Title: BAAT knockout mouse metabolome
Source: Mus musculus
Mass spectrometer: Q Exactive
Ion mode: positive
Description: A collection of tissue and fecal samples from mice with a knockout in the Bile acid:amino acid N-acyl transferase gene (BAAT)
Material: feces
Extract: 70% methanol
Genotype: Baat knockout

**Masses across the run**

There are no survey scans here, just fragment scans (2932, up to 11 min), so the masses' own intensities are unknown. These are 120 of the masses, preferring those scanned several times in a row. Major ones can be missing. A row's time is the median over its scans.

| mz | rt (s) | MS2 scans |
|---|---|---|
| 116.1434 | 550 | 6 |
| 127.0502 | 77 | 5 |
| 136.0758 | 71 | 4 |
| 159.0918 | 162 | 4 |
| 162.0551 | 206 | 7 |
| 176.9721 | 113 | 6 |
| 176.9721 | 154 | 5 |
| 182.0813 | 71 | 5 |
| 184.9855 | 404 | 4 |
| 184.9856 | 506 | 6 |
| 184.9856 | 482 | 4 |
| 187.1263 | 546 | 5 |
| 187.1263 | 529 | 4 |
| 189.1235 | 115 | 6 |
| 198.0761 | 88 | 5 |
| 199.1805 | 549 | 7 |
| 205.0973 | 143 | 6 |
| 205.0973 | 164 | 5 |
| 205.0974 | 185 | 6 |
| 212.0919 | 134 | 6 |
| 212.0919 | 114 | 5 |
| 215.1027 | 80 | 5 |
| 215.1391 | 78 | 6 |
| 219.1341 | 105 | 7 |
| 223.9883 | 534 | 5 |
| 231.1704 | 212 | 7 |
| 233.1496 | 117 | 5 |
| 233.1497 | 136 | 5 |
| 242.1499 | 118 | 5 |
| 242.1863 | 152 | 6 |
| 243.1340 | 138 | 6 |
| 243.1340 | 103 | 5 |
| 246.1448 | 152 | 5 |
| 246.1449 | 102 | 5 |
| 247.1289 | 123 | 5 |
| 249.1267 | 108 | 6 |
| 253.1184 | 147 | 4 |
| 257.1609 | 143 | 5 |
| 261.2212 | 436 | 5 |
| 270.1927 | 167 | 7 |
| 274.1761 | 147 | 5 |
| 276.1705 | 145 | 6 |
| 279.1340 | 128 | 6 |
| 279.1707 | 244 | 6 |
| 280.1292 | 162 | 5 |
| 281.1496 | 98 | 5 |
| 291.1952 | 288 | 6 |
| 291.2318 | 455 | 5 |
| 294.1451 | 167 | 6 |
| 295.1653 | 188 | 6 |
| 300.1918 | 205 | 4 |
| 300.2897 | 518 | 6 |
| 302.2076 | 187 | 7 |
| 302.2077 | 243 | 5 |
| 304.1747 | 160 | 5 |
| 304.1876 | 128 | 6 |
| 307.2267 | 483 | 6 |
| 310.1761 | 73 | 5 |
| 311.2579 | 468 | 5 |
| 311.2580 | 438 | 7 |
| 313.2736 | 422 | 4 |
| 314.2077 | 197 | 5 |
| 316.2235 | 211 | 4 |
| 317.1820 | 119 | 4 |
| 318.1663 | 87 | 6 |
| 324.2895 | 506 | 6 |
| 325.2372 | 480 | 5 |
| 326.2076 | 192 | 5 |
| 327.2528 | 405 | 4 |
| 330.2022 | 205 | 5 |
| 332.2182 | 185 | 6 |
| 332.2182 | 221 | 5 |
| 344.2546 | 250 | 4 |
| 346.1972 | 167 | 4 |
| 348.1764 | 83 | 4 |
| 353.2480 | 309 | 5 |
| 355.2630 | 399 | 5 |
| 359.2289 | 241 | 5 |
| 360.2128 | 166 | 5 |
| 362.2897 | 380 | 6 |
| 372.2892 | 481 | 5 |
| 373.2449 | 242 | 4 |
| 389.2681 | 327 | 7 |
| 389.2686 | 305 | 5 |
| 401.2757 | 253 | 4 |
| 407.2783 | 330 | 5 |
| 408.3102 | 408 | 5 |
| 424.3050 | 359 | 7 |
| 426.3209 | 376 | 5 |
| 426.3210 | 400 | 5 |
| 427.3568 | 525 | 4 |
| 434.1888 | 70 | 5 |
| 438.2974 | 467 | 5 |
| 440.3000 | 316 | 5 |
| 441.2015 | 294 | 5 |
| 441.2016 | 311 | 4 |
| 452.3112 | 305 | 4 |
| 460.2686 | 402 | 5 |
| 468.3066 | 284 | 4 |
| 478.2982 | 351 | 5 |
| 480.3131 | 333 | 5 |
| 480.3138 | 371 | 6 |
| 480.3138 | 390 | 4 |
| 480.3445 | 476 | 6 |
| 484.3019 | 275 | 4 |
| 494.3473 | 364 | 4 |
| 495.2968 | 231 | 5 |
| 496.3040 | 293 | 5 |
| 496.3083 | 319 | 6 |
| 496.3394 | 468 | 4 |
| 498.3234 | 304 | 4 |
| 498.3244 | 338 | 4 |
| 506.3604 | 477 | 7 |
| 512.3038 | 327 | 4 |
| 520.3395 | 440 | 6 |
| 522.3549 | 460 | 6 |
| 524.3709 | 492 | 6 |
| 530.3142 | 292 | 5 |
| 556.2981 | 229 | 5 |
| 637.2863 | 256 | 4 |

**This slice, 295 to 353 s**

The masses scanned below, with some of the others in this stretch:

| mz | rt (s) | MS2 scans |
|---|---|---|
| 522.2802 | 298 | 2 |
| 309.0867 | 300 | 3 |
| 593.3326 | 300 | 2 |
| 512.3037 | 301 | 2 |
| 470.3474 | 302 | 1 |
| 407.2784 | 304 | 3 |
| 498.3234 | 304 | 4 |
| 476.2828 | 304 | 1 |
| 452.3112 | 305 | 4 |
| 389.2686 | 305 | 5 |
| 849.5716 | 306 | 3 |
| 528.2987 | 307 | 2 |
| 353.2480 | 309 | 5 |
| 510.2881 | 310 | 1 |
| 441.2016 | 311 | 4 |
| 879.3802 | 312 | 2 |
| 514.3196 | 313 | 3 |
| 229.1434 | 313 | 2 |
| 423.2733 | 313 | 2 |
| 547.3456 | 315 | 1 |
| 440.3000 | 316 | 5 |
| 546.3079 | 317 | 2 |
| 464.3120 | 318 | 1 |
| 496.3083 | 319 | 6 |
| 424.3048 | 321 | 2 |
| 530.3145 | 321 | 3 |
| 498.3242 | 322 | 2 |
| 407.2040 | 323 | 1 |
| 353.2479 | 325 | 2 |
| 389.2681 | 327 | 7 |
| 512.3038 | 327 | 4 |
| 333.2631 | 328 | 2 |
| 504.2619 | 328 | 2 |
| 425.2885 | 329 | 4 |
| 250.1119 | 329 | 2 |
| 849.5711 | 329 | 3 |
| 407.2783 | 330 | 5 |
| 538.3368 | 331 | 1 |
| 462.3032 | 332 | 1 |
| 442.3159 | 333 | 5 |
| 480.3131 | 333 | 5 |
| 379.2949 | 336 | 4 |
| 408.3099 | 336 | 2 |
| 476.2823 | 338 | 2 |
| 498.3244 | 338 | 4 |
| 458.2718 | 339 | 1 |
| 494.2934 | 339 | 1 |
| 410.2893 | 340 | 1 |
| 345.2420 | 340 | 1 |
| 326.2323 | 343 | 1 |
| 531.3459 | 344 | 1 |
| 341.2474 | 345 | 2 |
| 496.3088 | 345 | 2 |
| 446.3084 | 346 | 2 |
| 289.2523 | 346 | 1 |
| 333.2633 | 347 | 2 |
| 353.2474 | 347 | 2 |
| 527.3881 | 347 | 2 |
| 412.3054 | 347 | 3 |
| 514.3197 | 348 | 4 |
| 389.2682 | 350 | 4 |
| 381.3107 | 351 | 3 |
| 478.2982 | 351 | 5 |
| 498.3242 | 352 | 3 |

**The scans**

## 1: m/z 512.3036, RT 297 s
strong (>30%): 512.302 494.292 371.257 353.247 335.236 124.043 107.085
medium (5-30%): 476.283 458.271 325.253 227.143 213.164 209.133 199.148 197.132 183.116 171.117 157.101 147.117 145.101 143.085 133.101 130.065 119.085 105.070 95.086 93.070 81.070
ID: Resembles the [M+H]+ spectrum of (((3a,7a)-3,7-dihydroxy-12-oxo-24-oxocholan-24-yl)amino)ethanesulfonic acid (CC(CCC(=O)NCCS(=O)(=O)O)C1CCC2C3C(O)CC4CC(O)CCC4(C)C3CC(=O)C12C, m/z 514.2833); the precursor differs by +CH2 -O. That gives C27H45NO6S ([M+H]+). The link is tentative.
Peak formulas, by exact mass: m/z 512.302 C27H46NO6S+ precursor; m/z 353.247 C24H33O2+; m/z 335.236 C24H31O+; m/z 227.143 C16H19O+; m/z 213.164 C16H21+; m/z 209.133 C16H17+; m/z 199.148 C15H19+; m/z 197.132 C15H17+; m/z 183.116 C14H15+; m/z 171.117 C13H15+; m/z 157.101 C12H13+; m/z 147.117 C11H15+; m/z 145.101 C11H13+; m/z 143.085 C11H11+; m/z 133.101 C10H13+; m/z 124.043 C3H10NO2S+; m/z 119.085 C9H11+; m/z 107.085 C8H11+; m/z 105.070 C8H9+; m/z 95.086 C7H11+; m/z 93.070 C7H9+; m/z 81.070 C6H9+

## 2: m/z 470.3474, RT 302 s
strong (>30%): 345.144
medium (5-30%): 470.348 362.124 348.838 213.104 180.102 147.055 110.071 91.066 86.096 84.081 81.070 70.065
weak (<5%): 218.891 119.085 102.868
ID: Fragments with one fitting formula: 110.071 C5H8N3+, 86.096 C5H12N+, 84.081 C5H10N+, 81.070 C6H9+, 70.065 C4H8N+. No formula scored well. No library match.

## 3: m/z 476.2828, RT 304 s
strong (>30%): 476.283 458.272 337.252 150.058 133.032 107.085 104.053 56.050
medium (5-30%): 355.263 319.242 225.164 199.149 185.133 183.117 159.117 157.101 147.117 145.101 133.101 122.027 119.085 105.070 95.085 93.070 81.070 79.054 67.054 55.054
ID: Elutes with scan 1, and together they fit one molecule, C27H45NO6S, as [M+H]+ there and [M+H-2H2O]+ here. The ion is then C27H42NO4S+.
Peak formulas, by exact mass: m/z 476.283 C27H42NO4S+ precursor; m/z 458.272 C27H40NO3S+ (H2O lost); m/z 355.263 C24H35O2+; m/z 337.252 C24H33O+; m/z 319.242 C24H31+; m/z 225.164 C17H21+; m/z 199.149 C15H19+; m/z 185.133 C14H17+; m/z 183.117 C14H15+; m/z 159.117 C12H15+; m/z 157.101 C12H13+; m/z 150.058 C5H12NO2S+; m/z 147.117 C11H15+; m/z 145.101 C11H13+; m/z 133.101 C10H13+; m/z 133.032 C5H9O2S+; m/z 122.027 C3H8NO2S+; m/z 119.085 C9H11+; m/z 107.085 C8H11+; m/z 105.070 C8H9+; m/z 104.053 C4H10NS+; m/z 95.085 C7H11+; m/z 93.070 C7H9+; m/z 81.070 C6H9+; m/z 79.054 C6H7+; m/z 67.054 C5H7+; m/z 56.050 C3H6N+; m/z 55.054 C4H7+

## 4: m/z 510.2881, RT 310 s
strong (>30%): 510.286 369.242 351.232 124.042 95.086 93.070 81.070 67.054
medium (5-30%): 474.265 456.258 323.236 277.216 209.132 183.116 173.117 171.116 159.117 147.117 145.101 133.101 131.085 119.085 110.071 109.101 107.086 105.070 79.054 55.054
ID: Best ion formula, uncertain: C27H44NO6S+. (p = 0.89).
Peak formulas, by exact mass: m/z 510.286 C27H44NO6S+ precursor; m/z 474.265 C27H40NO4S+ (2 H2O lost); m/z 456.258 C27H38NO3S+ (3 H2O lost); m/z 369.242 C24H33O3+; m/z 351.232 C24H31O2+; m/z 323.236 C23H31O+; m/z 277.216 C18H29O2+; m/z 209.132 C16H17+; m/z 183.116 C14H15+; m/z 173.117 C9H17O3+; m/z 171.116 C13H15+; m/z 159.117 C12H15+; m/z 147.117 C11H15+; m/z 145.101 C11H13+; m/z 133.101 C10H13+; m/z 131.085 C10H11+; m/z 124.042 C3H10NO2S+; m/z 119.085 C9H11+; m/z 109.101 C8H13+; m/z 107.086 C8H11+; m/z 105.070 C8H9+; m/z 95.086 C7H11+; m/z 93.070 C7H9+; m/z 81.070 C6H9+; m/z 79.054 C6H7+; m/z 67.054 C5H7+; m/z 55.054 C4H7+

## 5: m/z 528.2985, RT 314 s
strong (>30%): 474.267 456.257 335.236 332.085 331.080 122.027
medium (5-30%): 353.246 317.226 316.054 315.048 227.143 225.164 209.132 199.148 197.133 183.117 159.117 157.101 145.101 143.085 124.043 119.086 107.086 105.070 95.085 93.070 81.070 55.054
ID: Likely formula C27H45NO7S ([M+H]+, ion C27H46NO7S+). (p = 0.96).
Peak formulas, by exact mass: m/z 474.267 C27H40NO4S+ (3 H2O lost); m/z 456.257 C27H38NO3S+; m/z 353.246 C24H33O2+; m/z 335.236 C24H31O+; m/z 317.226 C24H29+; m/z 227.143 C16H19O+; m/z 225.164 C17H21+; m/z 209.132 C16H17+; m/z 199.148 C15H19+; m/z 197.133 C15H17+; m/z 183.117 C14H15+; m/z 159.117 C12H15+; m/z 157.101 C12H13+; m/z 145.101 C11H13+; m/z 143.085 C11H11+; m/z 124.043 C3H10NO2S+; m/z 122.027 C3H8NO2S+; m/z 119.086 C9H11+; m/z 107.086 C8H11+; m/z 105.070 C8H9+; m/z 95.085 C7H11+; m/z 93.070 C7H9+; m/z 81.070 C6H9+; m/z 55.054 C4H7+

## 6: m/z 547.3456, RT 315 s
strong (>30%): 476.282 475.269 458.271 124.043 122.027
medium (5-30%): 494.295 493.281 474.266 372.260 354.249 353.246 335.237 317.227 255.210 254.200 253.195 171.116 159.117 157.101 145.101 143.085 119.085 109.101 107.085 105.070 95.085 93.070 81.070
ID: Best ion formula, uncertain: C27H48N4NaO6+. This ion alone may not settle the call. (p = 0.50).
Peak formulas, by exact mass: m/z 335.237 C24H31O+; m/z 317.227 C24H29+; m/z 255.210 C19H27+; m/z 253.195 C19H25+; m/z 171.116 C13H15+; m/z 159.117 C12H15+; m/z 157.101 C12H13+; m/z 145.101 C11H13+; m/z 143.085 C11H11+; m/z 119.085 C9H11+; m/z 109.101 C8H13+; m/z 107.085 C8H11+; m/z 105.070 C8H9+; m/z 95.085 C7H11+; m/z 93.070 C7H9+; m/z 81.070 C6H9+

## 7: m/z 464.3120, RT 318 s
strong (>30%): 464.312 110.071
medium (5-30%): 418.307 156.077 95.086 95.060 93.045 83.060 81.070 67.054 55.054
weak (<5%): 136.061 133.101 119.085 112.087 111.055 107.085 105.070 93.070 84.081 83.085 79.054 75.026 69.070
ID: Ion formula C25H42N3O5+; adduct and structure open. (p = 0.98). Likely class: Carboxylic acids and derivatives.
Peak formulas, by exact mass: m/z 464.312 C25H42N3O5+ precursor; m/z 418.307 C24H40N3O3+ (CH2O2 lost); m/z 156.077 C6H10N3O2+; m/z 110.071 C5H8N3+; m/z 95.086 C7H11+; m/z 95.060 C5H7N2+; m/z 93.070 C7H9+; m/z 93.045 C5H5N2+; m/z 83.060 C4H7N2+; m/z 81.070 C6H9+; m/z 79.054 C6H7+; m/z 69.070 C5H9+; m/z 67.054 C5H7+; m/z 55.054 C4H7+

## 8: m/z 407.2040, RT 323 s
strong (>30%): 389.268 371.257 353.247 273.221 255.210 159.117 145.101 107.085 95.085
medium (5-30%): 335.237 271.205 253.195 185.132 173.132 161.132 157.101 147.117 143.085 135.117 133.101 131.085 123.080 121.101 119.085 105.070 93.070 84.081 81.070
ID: Likely formula C18H34N2O4S2 ([M+H]+, ion C18H35N2O4S2+). (p = 0.86). Likely class: Carboxylic acids and derivatives. A better scan would help confirm this.
Peak formulas, by exact mass: m/z 335.237 C16H35N2O3S+ (C2OS lost); m/z 185.132 C14H17+; m/z 173.132 C13H17+; m/z 161.132 C12H17+; m/z 159.117 C12H15+; m/z 157.101 C12H13+; m/z 147.117 C11H15+; m/z 145.101 C11H13+; m/z 143.085 C11H11+; m/z 135.117 C10H15+; m/z 133.101 C10H13+; m/z 131.085 C10H11+; m/z 123.080 C8H11O+; m/z 121.101 C9H13+; m/z 119.085 C9H11+; m/z 107.085 C8H11+; m/z 105.070 C8H9+; m/z 95.085 C7H11+; m/z 93.070 C7H9+; m/z 84.081 C5H10N+; m/z 81.070 C6H9+
Candidates for C18H34N2O4S2 [M+H]+, with the chance of each: CSCCC(CCCCC(=O)NCCCCC(NC(C)=O)C(=O)O)SC (in silico), p=0.10; something else, p=0.90

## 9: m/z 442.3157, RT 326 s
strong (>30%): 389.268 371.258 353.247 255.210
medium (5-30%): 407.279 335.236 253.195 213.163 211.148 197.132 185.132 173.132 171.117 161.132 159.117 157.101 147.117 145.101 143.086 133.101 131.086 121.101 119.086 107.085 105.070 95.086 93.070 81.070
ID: Likely formula C24H40O6 ([M+NH4]+, ion C24H44NO6+). (p = 0.96). Likely class: Steroids and steroid derivatives.
Peak formulas, by exact mass: m/z 407.279 C24H39O5+ (H2O + NH3 lost); m/z 389.268 C24H37O4+ (2 H2O + NH3 lost); m/z 371.258 C24H35O3+; m/z 353.247 C24H33O2+; m/z 213.163 C16H21+; m/z 211.148 C16H19+; m/z 197.132 C15H17+; m/z 185.132 C14H17+; m/z 173.132 C13H17+; m/z 171.117 C13H15+; m/z 161.132 C12H17+; m/z 159.117 C12H15+; m/z 157.101 C12H13+; m/z 147.117 C11H15+; m/z 145.101 C11H13+; m/z 143.086 C11H11+; m/z 133.101 C10H13+; m/z 131.086 C10H11+; m/z 121.101 C9H13+; m/z 119.086 C9H11+; m/z 107.085 C8H11+; m/z 105.070 C8H9+; m/z 95.086 C7H11+; m/z 93.070 C7H9+; m/z 81.070 C6H9+
Candidates for C24H40O6 [M+NH4]+, with the chance of each: 1b,3a,7b-Trihydroxy-5b-cholanoic acid, CC12CCC3C(C(O)CC4CC(O)CC(O)C43C)C1CCC2C(O)CCCC(=O)O, p=0.05; CC(CC(O)C(=O)O)C1CC(O)C2C3C(O)CC4CC(O)CCC4(C)C3CCC12C, p=0.04; CC(C(O)CC(=O)O)C1CCC2C3C(O)CC4CC(O)CCC4(C)C3CC(O)C12C, p=0.03; something else, p=0.88

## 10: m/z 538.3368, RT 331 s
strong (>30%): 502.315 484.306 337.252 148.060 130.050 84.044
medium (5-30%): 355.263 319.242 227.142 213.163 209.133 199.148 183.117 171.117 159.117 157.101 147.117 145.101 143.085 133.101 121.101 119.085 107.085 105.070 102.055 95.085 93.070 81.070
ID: [M+H]+, C29H47NO8, CC(CCC(=O)NC(CCC(=O)O)C(=O)O)C1CCC2C3C(O)CC4CC(O)CCC4(C)C3CC(O)C12C, Glu-CA [level 2] Could also be Glu-aMCA (CC(CCC(=O)NC(CCC(=O)O)C(=O)O)C1CCC2C3C(O)C(O)C4CC(O)CCC4(C)C3CCC12C).
Peak formulas, by exact mass: m/z 502.315 C29H44NO6+ (2 H2O lost); m/z 484.306 C29H42NO5+ (3 H2O lost); m/z 227.142 C16H19O+; m/z 213.163 C16H21+; m/z 209.133 C16H17+; m/z 199.148 C15H19+; m/z 171.117 C13H15+; m/z 159.117 C12H15+; m/z 157.101 C12H13+; m/z 148.060 C5H10NO4+; m/z 147.117 C11H15+; m/z 145.101 C11H13+; m/z 133.101 C10H13+; m/z 130.050 C5H8NO3+; m/z 121.101 C9H13+; m/z 119.085 C9H11+; m/z 107.085 C8H11+; m/z 102.055 C4H8NO2+; m/z 95.085 C7H11+; m/z 84.044 C4H6NO+; m/z 81.070 C6H9+

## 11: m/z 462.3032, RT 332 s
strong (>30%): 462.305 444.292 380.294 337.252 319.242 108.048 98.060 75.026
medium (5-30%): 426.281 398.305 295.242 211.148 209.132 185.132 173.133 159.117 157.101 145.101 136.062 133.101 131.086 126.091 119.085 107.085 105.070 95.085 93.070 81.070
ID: Best ion formula, uncertain: C27H44NO3S+. (p = 0.69). Likely class: Steroids and steroid derivatives.
Peak formulas, by exact mass: m/z 462.305 C27H44NO3S+ precursor; m/z 444.292 C27H42NO2S+ (H2O lost); m/z 426.281 C27H40NOS+ (2 H2O lost); m/z 398.305 C26H40NO2+ (CH4OS lost); m/z 380.294 C26H38NO+; m/z 337.252 C24H33O+; m/z 319.242 C24H31+; m/z 295.242 C22H31+; m/z 211.148 C16H19+; m/z 209.132 C16H17+; m/z 185.132 C14H17+; m/z 173.133 C13H17+; m/z 159.117 C12H15+; m/z 157.101 C12H13+; m/z 145.101 C11H13+; m/z 133.101 C10H13+; m/z 131.086 C10H11+; m/z 126.091 C7H12NO+; m/z 119.085 C9H11+; m/z 108.048 C3H10NOS+; m/z 107.085 C8H11+; m/z 105.070 C8H9+; m/z 98.060 C5H8NO+; m/z 95.085 C7H11+; m/z 93.070 C7H9+; m/z 81.070 C6H9+; m/z 75.026 C3H7S+

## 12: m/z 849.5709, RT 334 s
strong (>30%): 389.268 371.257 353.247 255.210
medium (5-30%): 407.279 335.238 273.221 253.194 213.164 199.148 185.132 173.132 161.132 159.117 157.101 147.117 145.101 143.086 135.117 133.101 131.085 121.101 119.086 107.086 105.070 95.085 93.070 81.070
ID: Comes out with scan 9, and the two masses fit one molecule, C24H40O6, as [M+NH4]+ there and [2M+H]+ here. So this ion is probably C48H81O12+.
Peak formulas, by exact mass: m/z 407.279 C24H39O5+; m/z 389.268 C24H37O4+; m/z 371.257 C24H35O3+; m/z 353.247 C24H33O2+; m/z 335.238 C24H31O+; m/z 273.221 C19H29O+; m/z 255.210 C19H27+; m/z 213.164 C16H21+; m/z 199.148 C15H19+; m/z 185.132 C14H17+; m/z 173.132 C13H17+; m/z 161.132 C12H17+; m/z 159.117 C12H15+; m/z 157.101 C12H13+; m/z 147.117 C11H15+; m/z 145.101 C11H13+; m/z 143.086 C11H11+; m/z 135.117 C10H15+; m/z 133.101 C10H13+; m/z 131.085 C10H11+; m/z 121.101 C9H13+; m/z 119.086 C9H11+; m/z 107.086 C8H11+; m/z 105.070 C8H9+; m/z 95.085 C7H11+; m/z 93.070 C7H9+; m/z 81.070 C6H9+

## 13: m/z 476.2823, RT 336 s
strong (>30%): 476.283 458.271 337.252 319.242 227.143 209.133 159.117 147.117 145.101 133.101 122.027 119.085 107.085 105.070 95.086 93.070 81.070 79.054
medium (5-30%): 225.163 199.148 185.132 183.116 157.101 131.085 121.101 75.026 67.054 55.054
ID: Ion formula C27H42NO4S+; adduct and structure open. (p = 0.98). Likely class: Steroids and steroid derivatives.
Peak formulas, by exact mass: m/z 476.283 C27H42NO4S+ precursor; m/z 458.271 C27H40NO3S+ (H2O lost); m/z 337.252 C24H33O+; m/z 319.242 C24H31+; m/z 227.143 C16H19O+; m/z 225.163 C17H21+; m/z 209.133 C16H17+; m/z 199.148 C15H19+; m/z 185.132 C14H17+; m/z 183.116 C14H15+; m/z 159.117 C12H15+; m/z 157.101 C12H13+; m/z 147.117 C11H15+; m/z 145.101 C11H13+; m/z 133.101 C10H13+; m/z 131.085 C10H11+; m/z 122.027 C3H8NO2S+; m/z 121.101 C9H13+; m/z 119.085 C9H11+; m/z 107.085 C8H11+; m/z 105.070 C8H9+; m/z 95.086 C7H11+; m/z 93.070 C7H9+; m/z 81.070 C6H9+; m/z 79.054 C6H7+; m/z 75.026 C3H7S+; m/z 67.054 C5H7+; m/z 55.054 C4H7+

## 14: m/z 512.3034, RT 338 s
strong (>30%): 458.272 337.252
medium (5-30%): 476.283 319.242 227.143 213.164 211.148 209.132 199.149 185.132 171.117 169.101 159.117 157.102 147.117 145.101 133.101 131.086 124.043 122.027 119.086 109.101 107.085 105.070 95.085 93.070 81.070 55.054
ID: Ion formula C27H46NO6S+; adduct and structure open. (p = 1.00).
Peak formulas, by exact mass: m/z 476.283 C27H42NO4S+ (2 H2O lost); m/z 458.272 C27H40NO3S+ (3 H2O lost); m/z 337.252 C24H33O+; m/z 319.242 C24H31+; m/z 227.143 C16H19O+; m/z 213.164 C16H21+; m/z 211.148 C16H19+; m/z 209.132 C16H17+; m/z 199.149 C15H19+; m/z 185.132 C14H17+; m/z 171.117 C13H15+; m/z 169.101 C13H13+; m/z 159.117 C12H15+; m/z 157.102 C12H13+; m/z 147.117 C11H15+; m/z 145.101 C11H13+; m/z 133.101 C10H13+; m/z 131.086 C10H11+; m/z 124.043 C3H10NO2S+; m/z 122.027 C3H8NO2S+; m/z 119.086 C9H11+; m/z 109.101 C8H13+; m/z 107.085 C8H11+; m/z 105.070 C8H9+; m/z 95.085 C7H11+; m/z 93.070 C7H9+; m/z 81.070 C6H9+; m/z 55.054 C4H7+

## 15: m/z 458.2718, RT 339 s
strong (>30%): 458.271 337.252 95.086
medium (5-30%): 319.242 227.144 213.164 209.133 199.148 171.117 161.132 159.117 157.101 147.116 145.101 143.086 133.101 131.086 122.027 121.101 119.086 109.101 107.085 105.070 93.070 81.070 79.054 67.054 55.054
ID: Best ion formula, uncertain: C27H40NO3S+. (p = 0.54).
Peak formulas, by exact mass: m/z 458.271 C27H40NO3S+ precursor; m/z 337.252 C24H33O+; m/z 319.242 C24H31+; m/z 213.164 C16H21+; m/z 209.133 C16H17+; m/z 199.148 C15H19+; m/z 171.117 C13H15+; m/z 161.132 C12H17+; m/z 159.117 C12H15+; m/z 157.101 C12H13+; m/z 147.116 C11H15+; m/z 145.101 C11H13+; m/z 143.086 C11H11+; m/z 133.101 C10H13+; m/z 131.086 C10H11+; m/z 122.027 C3H8NO2S+; m/z 121.101 C9H13+; m/z 119.086 C9H11+; m/z 109.101 C8H13+; m/z 107.085 C8H11+; m/z 105.070 C8H9+; m/z 95.086 C7H11+; m/z 93.070 C7H9+; m/z 81.070 C6H9+; m/z 79.054 C6H7+; m/z 67.054 C5H7+; m/z 55.054 C4H7+

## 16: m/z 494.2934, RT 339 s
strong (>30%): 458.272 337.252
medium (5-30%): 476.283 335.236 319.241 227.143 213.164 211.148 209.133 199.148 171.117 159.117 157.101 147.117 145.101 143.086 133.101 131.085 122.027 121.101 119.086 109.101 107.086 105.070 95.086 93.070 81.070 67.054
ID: Ion formula C27H44NO5S+; adduct and structure open. (p = 1.00). Likely class: Steroids and steroid derivatives.
Peak formulas, by exact mass: m/z 476.283 C27H42NO4S+ (H2O lost); m/z 458.272 C27H40NO3S+ (2 H2O lost); m/z 337.252 C24H33O+; m/z 335.236 C24H31O+; m/z 319.241 C24H31+; m/z 227.143 C16H19O+; m/z 213.164 C16H21+; m/z 211.148 C16H19+; m/z 209.133 C16H17+; m/z 199.148 C15H19+; m/z 171.117 C13H15+; m/z 159.117 C12H15+; m/z 157.101 C12H13+; m/z 147.117 C11H15+; m/z 145.101 C11H13+; m/z 143.086 C11H11+; m/z 133.101 C10H13+; m/z 131.085 C10H11+; m/z 122.027 C3H8NO2S+; m/z 121.101 C9H13+; m/z 119.086 C9H11+; m/z 109.101 C8H13+; m/z 107.086 C8H11+; m/z 105.070 C8H9+; m/z 95.086 C7H11+; m/z 93.070 C7H9+; m/z 81.070 C6H9+; m/z 67.054 C5H7+

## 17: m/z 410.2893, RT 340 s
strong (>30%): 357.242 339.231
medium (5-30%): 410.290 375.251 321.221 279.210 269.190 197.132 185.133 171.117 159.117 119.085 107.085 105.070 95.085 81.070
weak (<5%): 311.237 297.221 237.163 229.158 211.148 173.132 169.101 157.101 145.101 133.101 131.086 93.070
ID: Level 3: related to the [M+NH4]+ ion of 3-Dehydrocholic acid, CC(CCC(=O)O)C1CCC2C3C(O)CC4CC(=O)CCC4(C)C3CC(O)C12C, with -CH2 (-14.0157 Da). Likely C23H36O5, observed as [M+NH4]+. Suggests one CH2 fewer (demethylated form or lower homolog). Treat the relationship as a lead only.
Peak formulas, by exact mass: m/z 410.290 C23H40NO5+ precursor; m/z 357.242 C23H33O3+ (2 H2O + NH3 lost); m/z 339.231 C23H31O2+; m/z 321.221 C23H29O+; m/z 211.148 C16H19+; m/z 197.132 C15H17+; m/z 185.133 C14H17+; m/z 173.132 C13H17+; m/z 171.117 C13H15+; m/z 169.101 C13H13+; m/z 159.117 C12H15+; m/z 157.101 C12H13+; m/z 145.101 C11H13+; m/z 133.101 C10H13+; m/z 131.086 C10H11+; m/z 119.085 C9H11+; m/z 107.085 C8H11+; m/z 105.070 C8H9+; m/z 95.085 C7H11+; m/z 93.070 C7H9+; m/z 81.070 C6H9+

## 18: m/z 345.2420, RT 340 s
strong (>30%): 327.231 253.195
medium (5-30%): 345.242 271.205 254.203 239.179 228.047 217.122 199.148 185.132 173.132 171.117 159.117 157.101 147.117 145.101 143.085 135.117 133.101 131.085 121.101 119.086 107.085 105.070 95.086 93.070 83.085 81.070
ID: Ion formula C22H33O3+; adduct and structure open. (p = 1.00). Likely class: Steroids and steroid derivatives.
Peak formulas, by exact mass: m/z 345.242 C22H33O3+ precursor; m/z 327.231 C22H31O2+ (H2O lost); m/z 271.205 C19H27O+ (C3H6O2 lost); m/z 253.195 C19H25+ (C3H8O3 lost); m/z 239.179 C18H23+; m/z 217.122 C14H17O2+; m/z 199.148 C15H19+; m/z 185.132 C14H17+; m/z 173.132 C13H17+; m/z 171.117 C13H15+; m/z 159.117 C12H15+; m/z 157.101 C12H13+; m/z 147.117 C11H15+; m/z 145.101 C11H13+; m/z 143.085 C11H11+; m/z 135.117 C10H15+; m/z 133.101 C10H13+; m/z 131.085 C10H11+; m/z 121.101 C9H13+; m/z 119.086 C9H11+; m/z 107.085 C8H11+; m/z 105.070 C8H9+; m/z 95.086 C7H11+; m/z 93.070 C7H9+; m/z 83.085 C6H11+; m/z 81.070 C6H9+

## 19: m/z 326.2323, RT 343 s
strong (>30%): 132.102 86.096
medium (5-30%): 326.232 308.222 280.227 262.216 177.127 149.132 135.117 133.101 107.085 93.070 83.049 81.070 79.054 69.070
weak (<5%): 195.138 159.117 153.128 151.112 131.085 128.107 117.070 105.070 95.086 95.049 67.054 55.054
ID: Likely formula C18H31NO4 ([M+H]+, ion C18H32NO4+). (p = 0.70). Likely class: Carboxylic acids and derivatives.
Peak formulas, by exact mass: m/z 326.232 C18H32NO4+ precursor; m/z 308.222 C18H30NO3+ (H2O lost); m/z 280.227 C17H30NO2+ (CH2O2 lost); m/z 262.216 C17H28NO+ (CH2O2 + H2O lost); m/z 177.127 C12H17O+; m/z 159.117 C12H15+; m/z 153.128 C10H17O+; m/z 149.132 C11H17+; m/z 135.117 C10H15+; m/z 133.101 C10H13+; m/z 132.102 C6H14NO2+; m/z 131.085 C10H11+; m/z 128.107 C7H14NO+; m/z 107.085 C8H11+; m/z 105.070 C8H9+; m/z 95.086 C7H11+; m/z 93.070 C7H9+; m/z 86.096 C5H12N+; m/z 83.049 C5H7O+; m/z 81.070 C6H9+; m/z 79.054 C6H7+; m/z 69.070 C5H9+; m/z 67.054 C5H7+
Candidates for C18H31NO4 [M+H]+, with the chance of each: N-<9,10-dihydrojasmonoyl>-(S)-isoleucine, CCCCCC1C(=O)CCC1CC(=O)NC(C(=O)O)C(C)CC, p=0.21; something else, p=0.79

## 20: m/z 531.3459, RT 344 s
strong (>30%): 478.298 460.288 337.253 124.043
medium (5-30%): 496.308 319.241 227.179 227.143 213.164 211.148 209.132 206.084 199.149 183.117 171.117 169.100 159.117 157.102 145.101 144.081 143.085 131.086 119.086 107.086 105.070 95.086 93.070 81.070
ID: Level 3: related to the [M+NH4]+ ion of Taurocholic acid, CC(CCC(=O)NCCS(=O)(=O)O)C1CCC2C3C(O)CC4CC(O)CCC4(C)C3CC(O)C12C, with +CH2 -O (-1.9793 Da). Formula C27H47NO6S, [M+NH4]+. Treat the relationship as a lead only.
Peak formulas, by exact mass: m/z 496.308 C27H46NO5S+ (H2O + NH3 lost); m/z 478.298 C27H44NO4S+ (2 H2O + NH3 lost); m/z 460.288 C27H42NO3S+; m/z 227.179 C17H23+; m/z 227.143 C16H19O+; m/z 213.164 C16H21+; m/z 211.148 C16H19+; m/z 206.084 C8H16NO3S+; m/z 199.149 C15H19+; m/z 183.117 C14H15+; m/z 171.117 C13H15+; m/z 169.100 C13H13+; m/z 159.117 C12H15+; m/z 157.102 C12H13+; m/z 145.101 C11H13+; m/z 143.085 C11H11+; m/z 131.086 C10H11+; m/z 124.043 C3H10NO2S+; m/z 119.086 C9H11+; m/z 107.086 C8H11+; m/z 105.070 C8H9+; m/z 95.086 C7H11+; m/z 93.070 C7H9+; m/z 81.070 C6H9+

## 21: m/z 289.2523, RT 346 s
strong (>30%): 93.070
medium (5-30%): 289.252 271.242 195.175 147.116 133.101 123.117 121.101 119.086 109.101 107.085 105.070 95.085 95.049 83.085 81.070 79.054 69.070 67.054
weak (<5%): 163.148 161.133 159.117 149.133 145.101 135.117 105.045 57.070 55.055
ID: Ion formula C20H33O+; adduct and structure open. (p = 1.00).
Peak formulas, by exact mass: m/z 289.252 C20H33O+ precursor; m/z 271.242 C20H31+ (H2O lost); m/z 195.175 C13H23O+ (C7H10 lost); m/z 161.133 C12H17+; m/z 149.133 C11H17+; m/z 147.116 C11H15+; m/z 145.101 C11H13+; m/z 135.117 C10H15+; m/z 133.101 C10H13+; m/z 123.117 C9H15+; m/z 121.101 C9H13+; m/z 119.086 C9H11+; m/z 109.101 C8H13+; m/z 107.085 C8H11+; m/z 105.070 C8H9+; m/z 95.085 C7H11+; m/z 95.049 C6H7O+; m/z 93.070 C7H9+; m/z 83.085 C6H11+; m/z 81.070 C6H9+; m/z 79.054 C6H7+; m/z 69.070 C5H9+; m/z 67.054 C5H7+; m/z 55.055 C4H7+

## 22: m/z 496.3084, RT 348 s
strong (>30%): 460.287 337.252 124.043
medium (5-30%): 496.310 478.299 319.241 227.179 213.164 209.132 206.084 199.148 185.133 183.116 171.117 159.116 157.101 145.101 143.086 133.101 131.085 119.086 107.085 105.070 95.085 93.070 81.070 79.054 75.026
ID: Comes out with scan 20, and together they fit one molecule, C27H47NO6S, as [M+NH4]+ there and [M+H-H2O]+ here. That would make the ion C27H46NO5S+.
Peak formulas, by exact mass: m/z 496.310 C27H46NO5S+ precursor; m/z 478.299 C27H44NO4S+ (H2O lost); m/z 460.287 C27H42NO3S+ (2 H2O lost); m/z 337.252 C24H33O+; m/z 319.241 C24H31+; m/z 227.179 C17H23+; m/z 213.164 C16H21+; m/z 209.132 C16H17+; m/z 206.084 C8H16NO3S+; m/z 199.148 C15H19+; m/z 185.133 C14H17+; m/z 183.116 C14H15+; m/z 171.117 C13H15+; m/z 159.116 C12H15+; m/z 157.101 C12H13+; m/z 145.101 C11H13+; m/z 143.086 C11H11+; m/z 133.101 C10H13+; m/z 131.085 C10H11+; m/z 124.043 C3H10NO2S+; m/z 119.086 C9H11+; m/z 107.085 C8H11+; m/z 105.070 C8H9+; m/z 95.085 C7H11+; m/z 93.070 C7H9+; m/z 81.070 C6H9+; m/z 79.054 C6H7+; m/z 75.026 C3H7S+

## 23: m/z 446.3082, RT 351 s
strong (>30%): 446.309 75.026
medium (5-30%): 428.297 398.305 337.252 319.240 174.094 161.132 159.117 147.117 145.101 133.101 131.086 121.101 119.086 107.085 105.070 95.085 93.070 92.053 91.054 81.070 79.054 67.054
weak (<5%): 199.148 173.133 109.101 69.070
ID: Best ion formula, uncertain: C27H44NO2S+. (p = 0.72).
Peak formulas, by exact mass: m/z 446.309 C27H44NO2S+ precursor; m/z 428.297 C27H42NOS+ (H2O lost); m/z 398.305 C26H40NO2+ (CH4S lost); m/z 337.252 C24H33O+; m/z 199.148 C15H19+; m/z 174.094 C8H16NOS+; m/z 173.133 C13H17+; m/z 161.132 C12H17+; m/z 159.117 C12H15+; m/z 147.117 C11H15+; m/z 145.101 C11H13+; m/z 133.101 C10H13+; m/z 131.086 C10H11+; m/z 121.101 C9H13+; m/z 119.086 C9H11+; m/z 109.101 C8H13+; m/z 107.085 C8H11+; m/z 105.070 C8H9+; m/z 95.085 C7H11+; m/z 93.070 C7H9+; m/z 92.053 C3H10NS+; m/z 91.054 C7H7+; m/z 81.070 C6H9+; m/z 79.054 C6H7+; m/z 75.026 C3H7S+; m/z 69.070 C5H9+; m/z 67.054 C5H7+

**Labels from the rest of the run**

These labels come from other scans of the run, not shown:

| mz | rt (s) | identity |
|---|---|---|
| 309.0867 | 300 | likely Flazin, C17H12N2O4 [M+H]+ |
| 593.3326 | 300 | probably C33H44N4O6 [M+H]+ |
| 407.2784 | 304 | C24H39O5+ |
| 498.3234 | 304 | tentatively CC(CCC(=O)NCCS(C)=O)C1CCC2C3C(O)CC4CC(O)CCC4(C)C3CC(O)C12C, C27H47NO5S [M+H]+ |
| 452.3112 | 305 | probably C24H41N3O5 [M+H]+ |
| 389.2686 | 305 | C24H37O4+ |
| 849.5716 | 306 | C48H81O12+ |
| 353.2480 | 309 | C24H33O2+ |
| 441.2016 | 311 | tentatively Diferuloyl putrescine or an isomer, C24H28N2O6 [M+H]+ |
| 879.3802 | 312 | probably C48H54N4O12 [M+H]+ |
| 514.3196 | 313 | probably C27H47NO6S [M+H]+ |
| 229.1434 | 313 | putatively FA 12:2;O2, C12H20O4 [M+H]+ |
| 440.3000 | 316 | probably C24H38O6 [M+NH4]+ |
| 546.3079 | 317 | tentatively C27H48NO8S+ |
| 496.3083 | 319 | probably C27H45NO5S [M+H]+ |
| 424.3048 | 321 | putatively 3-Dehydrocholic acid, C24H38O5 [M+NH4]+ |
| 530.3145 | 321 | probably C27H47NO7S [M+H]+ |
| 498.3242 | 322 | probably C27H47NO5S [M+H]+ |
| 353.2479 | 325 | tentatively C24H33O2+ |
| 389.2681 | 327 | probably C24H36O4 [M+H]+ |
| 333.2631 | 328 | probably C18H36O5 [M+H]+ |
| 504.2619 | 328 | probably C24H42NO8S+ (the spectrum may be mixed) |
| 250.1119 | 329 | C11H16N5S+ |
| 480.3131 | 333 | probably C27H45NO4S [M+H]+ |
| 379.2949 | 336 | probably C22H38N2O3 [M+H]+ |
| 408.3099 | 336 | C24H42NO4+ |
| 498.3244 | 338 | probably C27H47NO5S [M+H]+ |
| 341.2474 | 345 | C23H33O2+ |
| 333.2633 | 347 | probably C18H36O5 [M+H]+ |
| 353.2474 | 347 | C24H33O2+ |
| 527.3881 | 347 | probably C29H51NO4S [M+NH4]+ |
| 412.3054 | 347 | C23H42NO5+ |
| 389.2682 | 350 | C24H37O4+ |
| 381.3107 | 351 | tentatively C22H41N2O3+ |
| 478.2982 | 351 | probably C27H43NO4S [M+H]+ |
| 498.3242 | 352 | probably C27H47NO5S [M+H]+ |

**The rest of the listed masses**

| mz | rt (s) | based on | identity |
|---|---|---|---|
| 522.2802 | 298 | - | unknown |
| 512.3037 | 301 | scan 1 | probably C27H45NO6S [M+H]+ |
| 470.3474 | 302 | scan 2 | unknown |
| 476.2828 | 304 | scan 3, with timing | probably [M+H-2H2O]+ of the molecule that gives 512.3037 (C27H45NO6S) |
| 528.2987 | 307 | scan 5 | probably C27H45NO7S [M+H]+ |
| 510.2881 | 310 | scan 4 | tentatively C27H44NO6S+ |
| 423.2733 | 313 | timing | probably [M+H]+ of the molecule that gives 440.3000 (C24H38O6) |
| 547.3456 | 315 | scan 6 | tentatively C27H48N4NaO6+ |
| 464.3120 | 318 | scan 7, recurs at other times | C25H42N3O5+ (perhaps background, or a peak's tail) |
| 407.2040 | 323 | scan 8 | probably C18H34N2O4S2 [M+H]+ |
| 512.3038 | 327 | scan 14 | C27H46NO6S+ |
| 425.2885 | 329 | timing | probably [M+H]+ of the molecule that gives 442.3159 (C24H40O6) |
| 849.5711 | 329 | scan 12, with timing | probably [2M+H]+ of the molecule that gives 442.3159 (C24H40O6) |
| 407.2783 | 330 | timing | probably [M+H-H2O]+ of the molecule that gives 442.3159 (C24H40O6) |
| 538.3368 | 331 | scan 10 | putatively Glu-CA or an isomer, C29H47NO8 [M+H]+ |
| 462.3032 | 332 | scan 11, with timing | probably [M+H-H2O]+ of the molecule that gives 480.3131 (C27H45NO4S) |
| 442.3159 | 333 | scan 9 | probably C24H40O6 [M+NH4]+ |
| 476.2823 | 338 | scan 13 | C27H42NO4S+ |
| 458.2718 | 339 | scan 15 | tentatively C27H40NO3S+ |
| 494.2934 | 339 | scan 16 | C27H44NO5S+ |
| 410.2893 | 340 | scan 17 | probably C23H36O5 [M+NH4]+ |
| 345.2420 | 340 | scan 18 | C22H33O3+ |
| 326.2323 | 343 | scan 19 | probably C18H31NO4 [M+H]+ |
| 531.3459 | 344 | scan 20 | probably C27H47NO6S [M+NH4]+ |
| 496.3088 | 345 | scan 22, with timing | probably [M+H-H2O]+ of the molecule that gives 531.3459 (C27H47NO6S) |
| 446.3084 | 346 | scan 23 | tentatively C27H44NO2S+ |
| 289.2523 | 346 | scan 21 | C20H33O+ |
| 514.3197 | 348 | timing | probably [M+H]+ of the molecule that gives 531.3459 (C27H47NO6S) |

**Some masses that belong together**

- At 301 s, 2 masses probably come from one molecule, C27H45NO6S: 512.3037 [M+H]+ and 476.2828 [M+H-2H2O]+.
- At 316 s, 2 masses probably come from one molecule, C24H38O6: 440.3000 [M+NH4]+ and 423.2733 [M+H]+.
- At 333 s, 4 masses probably come from one molecule, C24H40O6: 442.3159 [M+NH4]+, 425.2885 [M+H]+, 407.2783 [M+H-H2O]+ and 849.5711 [2M+H]+.
- At 333 s, 2 masses probably come from one molecule, C27H45NO4S: 480.3131 [M+H]+ and 462.3032 [M+H-H2O]+.
- At 344 s, 3 masses probably come from one molecule, C27H47NO6S: 531.3459 [M+NH4]+, 514.3197 [M+H]+ and 496.3088 [M+H-H2O]+.